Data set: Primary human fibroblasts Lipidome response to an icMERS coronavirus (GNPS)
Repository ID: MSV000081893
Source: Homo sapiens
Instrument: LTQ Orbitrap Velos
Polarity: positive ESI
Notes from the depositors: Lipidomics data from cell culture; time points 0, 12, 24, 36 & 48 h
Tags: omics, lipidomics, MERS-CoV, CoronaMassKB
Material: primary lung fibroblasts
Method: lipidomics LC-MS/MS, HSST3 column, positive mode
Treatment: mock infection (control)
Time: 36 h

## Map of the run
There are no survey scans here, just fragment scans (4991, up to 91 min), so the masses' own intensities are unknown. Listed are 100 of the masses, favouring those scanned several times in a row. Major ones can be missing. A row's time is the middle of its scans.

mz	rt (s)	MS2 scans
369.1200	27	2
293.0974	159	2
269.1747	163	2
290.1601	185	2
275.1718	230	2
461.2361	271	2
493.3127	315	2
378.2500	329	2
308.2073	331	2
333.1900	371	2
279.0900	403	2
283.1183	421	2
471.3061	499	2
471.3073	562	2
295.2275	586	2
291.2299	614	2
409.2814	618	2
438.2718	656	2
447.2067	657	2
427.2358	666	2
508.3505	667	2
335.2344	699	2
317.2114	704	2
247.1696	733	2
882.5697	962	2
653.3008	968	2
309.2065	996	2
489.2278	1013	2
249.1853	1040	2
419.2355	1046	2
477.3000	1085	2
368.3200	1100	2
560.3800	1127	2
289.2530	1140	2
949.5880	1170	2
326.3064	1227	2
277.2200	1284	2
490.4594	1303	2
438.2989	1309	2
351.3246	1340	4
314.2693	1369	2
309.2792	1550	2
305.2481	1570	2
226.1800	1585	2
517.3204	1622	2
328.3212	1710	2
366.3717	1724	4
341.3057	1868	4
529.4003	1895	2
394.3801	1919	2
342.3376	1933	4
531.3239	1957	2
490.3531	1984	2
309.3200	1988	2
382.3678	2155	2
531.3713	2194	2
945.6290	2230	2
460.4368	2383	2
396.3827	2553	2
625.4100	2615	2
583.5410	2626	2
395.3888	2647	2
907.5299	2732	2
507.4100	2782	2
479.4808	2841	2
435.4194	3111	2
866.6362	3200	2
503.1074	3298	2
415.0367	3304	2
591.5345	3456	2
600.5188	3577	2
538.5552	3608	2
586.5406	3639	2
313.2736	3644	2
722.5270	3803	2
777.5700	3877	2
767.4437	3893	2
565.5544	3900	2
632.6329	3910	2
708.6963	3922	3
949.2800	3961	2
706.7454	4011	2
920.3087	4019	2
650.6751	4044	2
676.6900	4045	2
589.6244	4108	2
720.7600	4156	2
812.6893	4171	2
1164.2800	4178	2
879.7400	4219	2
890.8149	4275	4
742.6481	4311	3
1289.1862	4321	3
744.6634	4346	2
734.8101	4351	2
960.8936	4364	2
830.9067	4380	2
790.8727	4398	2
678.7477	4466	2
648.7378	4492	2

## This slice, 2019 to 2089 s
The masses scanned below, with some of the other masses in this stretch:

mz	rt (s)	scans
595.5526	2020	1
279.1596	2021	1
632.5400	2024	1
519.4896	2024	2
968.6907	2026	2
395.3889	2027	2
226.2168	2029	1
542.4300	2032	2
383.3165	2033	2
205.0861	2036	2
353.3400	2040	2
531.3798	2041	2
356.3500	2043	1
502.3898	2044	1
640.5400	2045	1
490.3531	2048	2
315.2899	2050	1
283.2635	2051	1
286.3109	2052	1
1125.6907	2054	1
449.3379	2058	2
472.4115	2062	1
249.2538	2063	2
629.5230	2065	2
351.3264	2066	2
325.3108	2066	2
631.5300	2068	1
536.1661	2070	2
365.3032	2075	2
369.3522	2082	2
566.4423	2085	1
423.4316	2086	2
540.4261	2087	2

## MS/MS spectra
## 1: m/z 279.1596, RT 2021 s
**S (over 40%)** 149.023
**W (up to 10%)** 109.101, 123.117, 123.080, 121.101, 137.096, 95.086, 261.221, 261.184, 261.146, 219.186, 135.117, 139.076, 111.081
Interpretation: C16H23O4+; most likely C16H22O4 as [M+H]+. No structure assigned. Estimated probability 0.95.
Peak assignments:
  149.023 C8H5O3+
  109.101 C8H13+

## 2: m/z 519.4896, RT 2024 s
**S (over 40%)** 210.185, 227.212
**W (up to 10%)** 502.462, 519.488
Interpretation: The ion is C33H63N2O2+. Estimated probability 0.97.
Peak assignments:
  519.488 C33H63N2O2+ (precursor)
  502.462 C33H60NO2+
  227.212 C13H27N2O+
  210.185 C13H24NO+

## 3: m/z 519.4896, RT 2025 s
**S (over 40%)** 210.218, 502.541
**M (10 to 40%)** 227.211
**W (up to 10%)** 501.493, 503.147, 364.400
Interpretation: The ion is C33H63N2O2+. This scan alone may not settle the call. Much of the strong signal is not assigned to this ion.

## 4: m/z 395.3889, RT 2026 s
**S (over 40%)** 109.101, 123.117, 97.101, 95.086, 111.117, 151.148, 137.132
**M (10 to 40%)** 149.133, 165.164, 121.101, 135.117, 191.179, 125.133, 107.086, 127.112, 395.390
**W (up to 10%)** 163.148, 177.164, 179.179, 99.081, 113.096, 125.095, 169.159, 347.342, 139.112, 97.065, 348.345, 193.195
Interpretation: C26H51O2+; most likely C26H50O2 as [M+H]+. No structure assigned. Estimated probability 0.80.
Peak assignments:
  395.390 C26H51O2+ (precursor)
  193.195 C14H25+
  191.179 C14H23+
  179.179 C13H23+
  177.164 C13H21+
  169.159 C11H21O+
  165.164 C12H21+
  163.148 C12H19+
  151.148 C11H19+
  149.133 C11H17+
  139.112 C9H15O+
  137.132 C10H17+
  135.117 C10H15+
  127.112 C8H15O+
  125.133 C9H17+
  125.095 C8H13O+
  123.117 C9H15+
  121.101 C9H13+
  113.096 C7H13O+
  111.117 C8H15+
  109.101 C8H13+
  107.086 C8H11+
  99.081 C6H11O+
  97.101 C7H13+
  97.065 C6H9O+
  95.086 C7H11+

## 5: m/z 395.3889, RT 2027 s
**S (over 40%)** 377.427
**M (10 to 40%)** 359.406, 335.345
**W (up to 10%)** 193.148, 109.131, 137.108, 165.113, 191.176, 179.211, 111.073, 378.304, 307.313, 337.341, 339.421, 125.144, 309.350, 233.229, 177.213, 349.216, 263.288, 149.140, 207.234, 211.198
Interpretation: The ion is C26H51O2+. This scan alone may not settle the call. Much of the strong signal is not assigned to this ion.

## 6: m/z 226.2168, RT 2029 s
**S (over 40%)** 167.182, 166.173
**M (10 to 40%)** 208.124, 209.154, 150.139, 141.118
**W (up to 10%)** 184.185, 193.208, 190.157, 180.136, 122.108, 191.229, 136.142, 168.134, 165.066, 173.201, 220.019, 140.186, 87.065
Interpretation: Best ion formula, uncertain: C14H28NO+. This scan alone may not settle the call. Much of the strong signal is not assigned to this ion.

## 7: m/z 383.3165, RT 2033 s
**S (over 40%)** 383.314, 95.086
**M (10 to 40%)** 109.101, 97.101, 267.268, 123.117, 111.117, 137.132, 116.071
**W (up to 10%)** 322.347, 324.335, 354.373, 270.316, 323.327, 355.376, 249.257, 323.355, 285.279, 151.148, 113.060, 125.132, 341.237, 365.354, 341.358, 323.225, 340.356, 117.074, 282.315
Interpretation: Best ion formula, uncertain: C23H43O4+. Estimated probability 0.56.
Peak assignments:
  383.314 C23H43O4+ (precursor)
  285.279 C18H37O2+
  267.268 C18H35O+
  249.257 C18H33+
  151.148 C11H19+
  137.132 C10H17+
  125.132 C9H17+
  123.117 C9H15+
  113.060 C6H9O2+
  111.117 C8H15+
  109.101 C8H13+
  97.101 C7H13+
  95.086 C7H11+

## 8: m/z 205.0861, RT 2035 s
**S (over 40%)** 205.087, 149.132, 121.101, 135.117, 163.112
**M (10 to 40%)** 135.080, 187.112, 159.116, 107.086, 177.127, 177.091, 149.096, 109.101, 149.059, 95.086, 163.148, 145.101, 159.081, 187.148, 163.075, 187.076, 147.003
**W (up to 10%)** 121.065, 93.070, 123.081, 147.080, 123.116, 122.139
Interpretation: The ion is C12H13O3+. This scan alone may not settle the call.

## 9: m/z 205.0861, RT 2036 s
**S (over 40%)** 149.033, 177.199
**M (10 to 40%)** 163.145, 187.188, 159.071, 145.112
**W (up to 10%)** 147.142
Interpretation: The ion is C12H13O3+. This scan alone may not settle the call. Much of the strong signal is not assigned to this ion.

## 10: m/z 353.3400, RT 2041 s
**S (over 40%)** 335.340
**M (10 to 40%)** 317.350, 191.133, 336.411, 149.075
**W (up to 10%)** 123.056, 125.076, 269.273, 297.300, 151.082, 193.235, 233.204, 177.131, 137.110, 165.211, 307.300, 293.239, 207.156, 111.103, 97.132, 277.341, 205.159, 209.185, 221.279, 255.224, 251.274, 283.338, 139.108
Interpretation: The ion is C23H45O2+. This scan alone may not settle the call. Much of the strong signal is not assigned to this ion.

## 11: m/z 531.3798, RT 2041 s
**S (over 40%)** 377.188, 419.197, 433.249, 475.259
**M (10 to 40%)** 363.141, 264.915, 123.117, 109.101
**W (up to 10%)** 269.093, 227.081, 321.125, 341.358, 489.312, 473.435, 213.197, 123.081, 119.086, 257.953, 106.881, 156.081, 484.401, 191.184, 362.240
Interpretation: Low-mass fragments fit 123.117 C9H15+, 109.101 C8H13+.

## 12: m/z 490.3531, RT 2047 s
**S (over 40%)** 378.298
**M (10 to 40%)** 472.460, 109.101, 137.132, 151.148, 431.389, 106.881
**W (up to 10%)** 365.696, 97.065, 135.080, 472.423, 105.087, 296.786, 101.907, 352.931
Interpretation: Candidate ion formulas, none certain: C29H48NO5+, score 0.43. Low-mass fragments fit 151.148 C11H19+, 137.132 C10H17+, 109.101 C8H13+.

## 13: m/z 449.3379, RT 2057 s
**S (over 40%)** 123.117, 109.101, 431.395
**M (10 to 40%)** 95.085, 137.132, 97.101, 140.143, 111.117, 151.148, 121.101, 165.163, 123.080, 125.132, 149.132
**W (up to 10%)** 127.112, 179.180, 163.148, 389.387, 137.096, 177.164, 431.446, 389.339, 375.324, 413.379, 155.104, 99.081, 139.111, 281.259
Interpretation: Low-mass fragments fit 163.148 C12H19+, 151.148 C11H19+, 149.132 C11H17+, 140.143 C9H18N+, 137.132 C10H17+, 125.132 C9H17+, 123.117 C9H15+, 121.101 C9H13+, 111.117 C8H15+, 109.101 C8H13+, 99.081 C6H11O+, 97.101 C7H13+, 95.085 C7H11+.

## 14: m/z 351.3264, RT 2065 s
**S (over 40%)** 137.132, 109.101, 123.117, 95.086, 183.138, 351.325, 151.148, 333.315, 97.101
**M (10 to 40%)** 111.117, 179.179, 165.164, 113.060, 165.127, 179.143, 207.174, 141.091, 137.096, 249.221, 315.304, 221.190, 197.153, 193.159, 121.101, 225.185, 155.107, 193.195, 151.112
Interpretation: The ion is C23H43O2+. Estimated probability 0.98.
Peak assignments:
  351.325 C23H43O2+ (precursor)
  333.315 C23H41O+
  315.304 C23H39+
  249.221 C17H29O+
  225.185 C14H25O2+
  221.190 C15H25O+
  207.174 C14H23O+
  197.153 C12H21O2+
  193.195 C14H25+
  193.159 C13H21O+
  183.138 C11H19O2+
  179.179 C13H23+
  179.143 C12H19O+
  165.164 C12H21+
  165.127 C11H17O+
  155.107 C9H15O2+
  151.148 C11H19+
  151.112 C10H15O+
  141.091 C8H13O2+
  137.132 C10H17+
  137.096 C9H13O+
  123.117 C9H15+
  121.101 C9H13+
  113.060 C6H9O2+
  111.117 C8H15+
  109.101 C8H13+
  97.101 C7H13+
  95.086 C7H11+

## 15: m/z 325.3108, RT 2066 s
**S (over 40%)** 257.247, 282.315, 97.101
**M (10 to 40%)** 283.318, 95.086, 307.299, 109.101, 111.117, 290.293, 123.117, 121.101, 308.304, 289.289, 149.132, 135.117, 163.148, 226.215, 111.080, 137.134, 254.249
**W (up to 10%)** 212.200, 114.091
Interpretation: Best ion formula, uncertain: C21H41O2+. Estimated probability 0.83.
Peak assignments:
  307.299 C21H39O+
  289.289 C21H37+
  257.247 C16H33O2+
  163.148 C12H19+
  149.132 C11H17+
  135.117 C10H15+
  123.117 C9H15+
  121.101 C9H13+
  111.117 C8H15+
  111.080 C7H11O+
  109.101 C8H13+
  97.101 C7H13+
  95.086 C7H11+

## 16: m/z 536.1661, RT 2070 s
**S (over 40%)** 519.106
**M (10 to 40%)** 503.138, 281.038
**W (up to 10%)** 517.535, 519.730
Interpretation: Likely siloxane background ion. This scan alone may not settle the call. Estimated probability 0.93.

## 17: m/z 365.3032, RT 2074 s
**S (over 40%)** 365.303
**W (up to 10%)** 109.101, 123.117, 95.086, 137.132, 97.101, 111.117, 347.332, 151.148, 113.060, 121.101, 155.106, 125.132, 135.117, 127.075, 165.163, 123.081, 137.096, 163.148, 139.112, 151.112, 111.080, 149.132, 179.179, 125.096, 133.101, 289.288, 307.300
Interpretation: Best ion formula, uncertain: C23H41O3+. This scan alone may not settle the call. Estimated probability 0.73.
Peak assignments:
  365.303 C23H41O3+ (precursor)
  307.300 C21H39O+
  289.288 C21H37+
  179.179 C13H23+
  165.163 C12H21+
  163.148 C12H19+
  155.106 C9H15O2+
  151.148 C11H19+
  151.112 C10H15O+
  149.132 C11H17+
  139.112 C9H15O+
  137.132 C10H17+
  137.096 C9H13O+
  135.117 C10H15+
  133.101 C10H13+
  127.075 C7H11O2+
  125.132 C9H17+
  125.096 C8H13O+
  123.117 C9H15+
  123.081 C8H11O+
  121.101 C9H13+
  113.060 C6H9O2+
  111.117 C8H15+
  111.080 C7H11O+
  109.101 C8H13+
  97.101 C7H13+
  95.086 C7H11+

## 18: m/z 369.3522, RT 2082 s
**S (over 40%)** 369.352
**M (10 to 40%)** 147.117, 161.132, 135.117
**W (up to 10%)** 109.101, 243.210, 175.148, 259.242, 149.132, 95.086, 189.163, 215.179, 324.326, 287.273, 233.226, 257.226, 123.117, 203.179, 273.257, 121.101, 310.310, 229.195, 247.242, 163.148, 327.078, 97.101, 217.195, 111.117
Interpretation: The ion is C27H45+. Estimated probability 1.00.
Peak assignments:
  369.352 C27H45+ (precursor)
  287.273 C21H35+
  273.257 C20H33+
  259.242 C19H31+
  257.226 C19H29+
  247.242 C18H31+
  243.210 C18H27+
  233.226 C17H29+
  229.195 C17H25+
  217.195 C16H25+
  215.179 C16H23+
  203.179 C15H23+
  189.163 C14H21+
  175.148 C13H19+
  163.148 C12H19+
  161.132 C12H17+
  149.132 C11H17+
  147.117 C11H15+
  135.117 C10H15+
  123.117 C9H15+
  121.101 C9H13+
  111.117 C8H15+
  109.101 C8H13+
  97.101 C7H13+
  95.086 C7H11+

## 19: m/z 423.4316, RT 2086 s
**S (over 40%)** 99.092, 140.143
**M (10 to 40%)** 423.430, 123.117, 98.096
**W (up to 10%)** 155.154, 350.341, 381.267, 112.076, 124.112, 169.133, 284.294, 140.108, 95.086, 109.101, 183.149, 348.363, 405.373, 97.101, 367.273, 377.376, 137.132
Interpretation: C27H55N2O+; most likely C27H54N2O as [M+H]+. No structure assigned. Estimated probability 0.82.
Peak assignments:
  423.430 C27H55N2O+ (precursor)
  350.341 C23H44NO+
  284.294 C18H38NO+
  169.133 C9H17N2O+
  155.154 C9H19N2+
  140.143 C9H18N+
  140.108 C8H14NO+
  124.112 C8H14N+
  123.117 C9H15+
  112.076 C6H10NO+
  109.101 C8H13+
  99.092 C5H11N2+
  98.096 C6H12N+
  95.086 C7H11+
Candidates for C27H54N2O [M+H]+, with the chance of each:
  N-(2,2,6,6-tetramethylpiperidin-4-yl)octadecanamide, CCCCCCCCCCCCCCCCCC(=O)NC1CC(C)(C)NC(C)(C)C1 46%
  not listed 54%

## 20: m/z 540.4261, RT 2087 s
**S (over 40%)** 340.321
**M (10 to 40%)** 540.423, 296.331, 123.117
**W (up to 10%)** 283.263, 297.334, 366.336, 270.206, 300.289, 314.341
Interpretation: C31H58NO6+; most likely C31H57NO6 as [M+H]+. No structure assigned. Estimated probability 0.90.
Peak assignments:
  540.423 C31H58NO6+ (precursor)
  366.336 C23H44NO2+
  340.321 C21H42NO2+
  300.289 C18H38NO2+
  296.331 C20H42N+
  283.263 C18H35O2+
  270.206 C15H28NO3+
  123.117 C9H15+
Candidates for C31H57NO6 [M+H]+, with the chance of each:
  CCCCCCCCCCCCCCCC(=O)OCCN1C(C)(C)CC(OC(=O)CCC(=O)O)CC1(C)C (in silico) 22%
  not listed 78%

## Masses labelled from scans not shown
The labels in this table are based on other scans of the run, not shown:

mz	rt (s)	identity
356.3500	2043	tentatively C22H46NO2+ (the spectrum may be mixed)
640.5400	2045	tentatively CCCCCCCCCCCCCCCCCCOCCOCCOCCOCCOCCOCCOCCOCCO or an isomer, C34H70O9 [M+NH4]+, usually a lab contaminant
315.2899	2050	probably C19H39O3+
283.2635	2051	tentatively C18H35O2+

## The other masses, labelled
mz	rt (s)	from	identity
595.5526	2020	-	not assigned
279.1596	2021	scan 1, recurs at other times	probably C16H22O4 [M+H]+ (perhaps background, or a peak's tail)
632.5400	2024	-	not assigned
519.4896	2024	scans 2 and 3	C33H63N2O2+
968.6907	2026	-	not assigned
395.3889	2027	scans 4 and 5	probably C26H50O2 [M+H]+
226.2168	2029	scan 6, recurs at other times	tentatively C14H28NO+ (the spectrum may be mixed) (perhaps background, or a peak's tail)
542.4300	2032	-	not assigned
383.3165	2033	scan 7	tentatively C23H43O4+
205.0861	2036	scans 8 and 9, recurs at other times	probably C12H13O3+ (perhaps background, or a peak's tail)
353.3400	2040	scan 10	probably C23H45O2+ (the spectrum may be mixed)
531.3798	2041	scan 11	not assigned
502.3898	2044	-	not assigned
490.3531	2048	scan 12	not assigned
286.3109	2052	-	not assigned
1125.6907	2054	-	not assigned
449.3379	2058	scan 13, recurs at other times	not assigned (perhaps background, or a peak's tail)
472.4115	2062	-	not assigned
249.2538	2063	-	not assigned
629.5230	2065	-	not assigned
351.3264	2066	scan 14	C23H43O2+
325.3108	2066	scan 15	tentatively C21H41O2+
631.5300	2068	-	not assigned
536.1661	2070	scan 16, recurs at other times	probably a siloxane background ion (perhaps background, or a peak's tail)
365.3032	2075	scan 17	tentatively C23H41O3+
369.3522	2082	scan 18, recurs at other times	C27H45+ (perhaps background, or a peak's tail)
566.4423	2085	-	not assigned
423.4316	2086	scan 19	probably C27H54N2O [M+H]+
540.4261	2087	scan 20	probably C31H57NO6 [M+H]+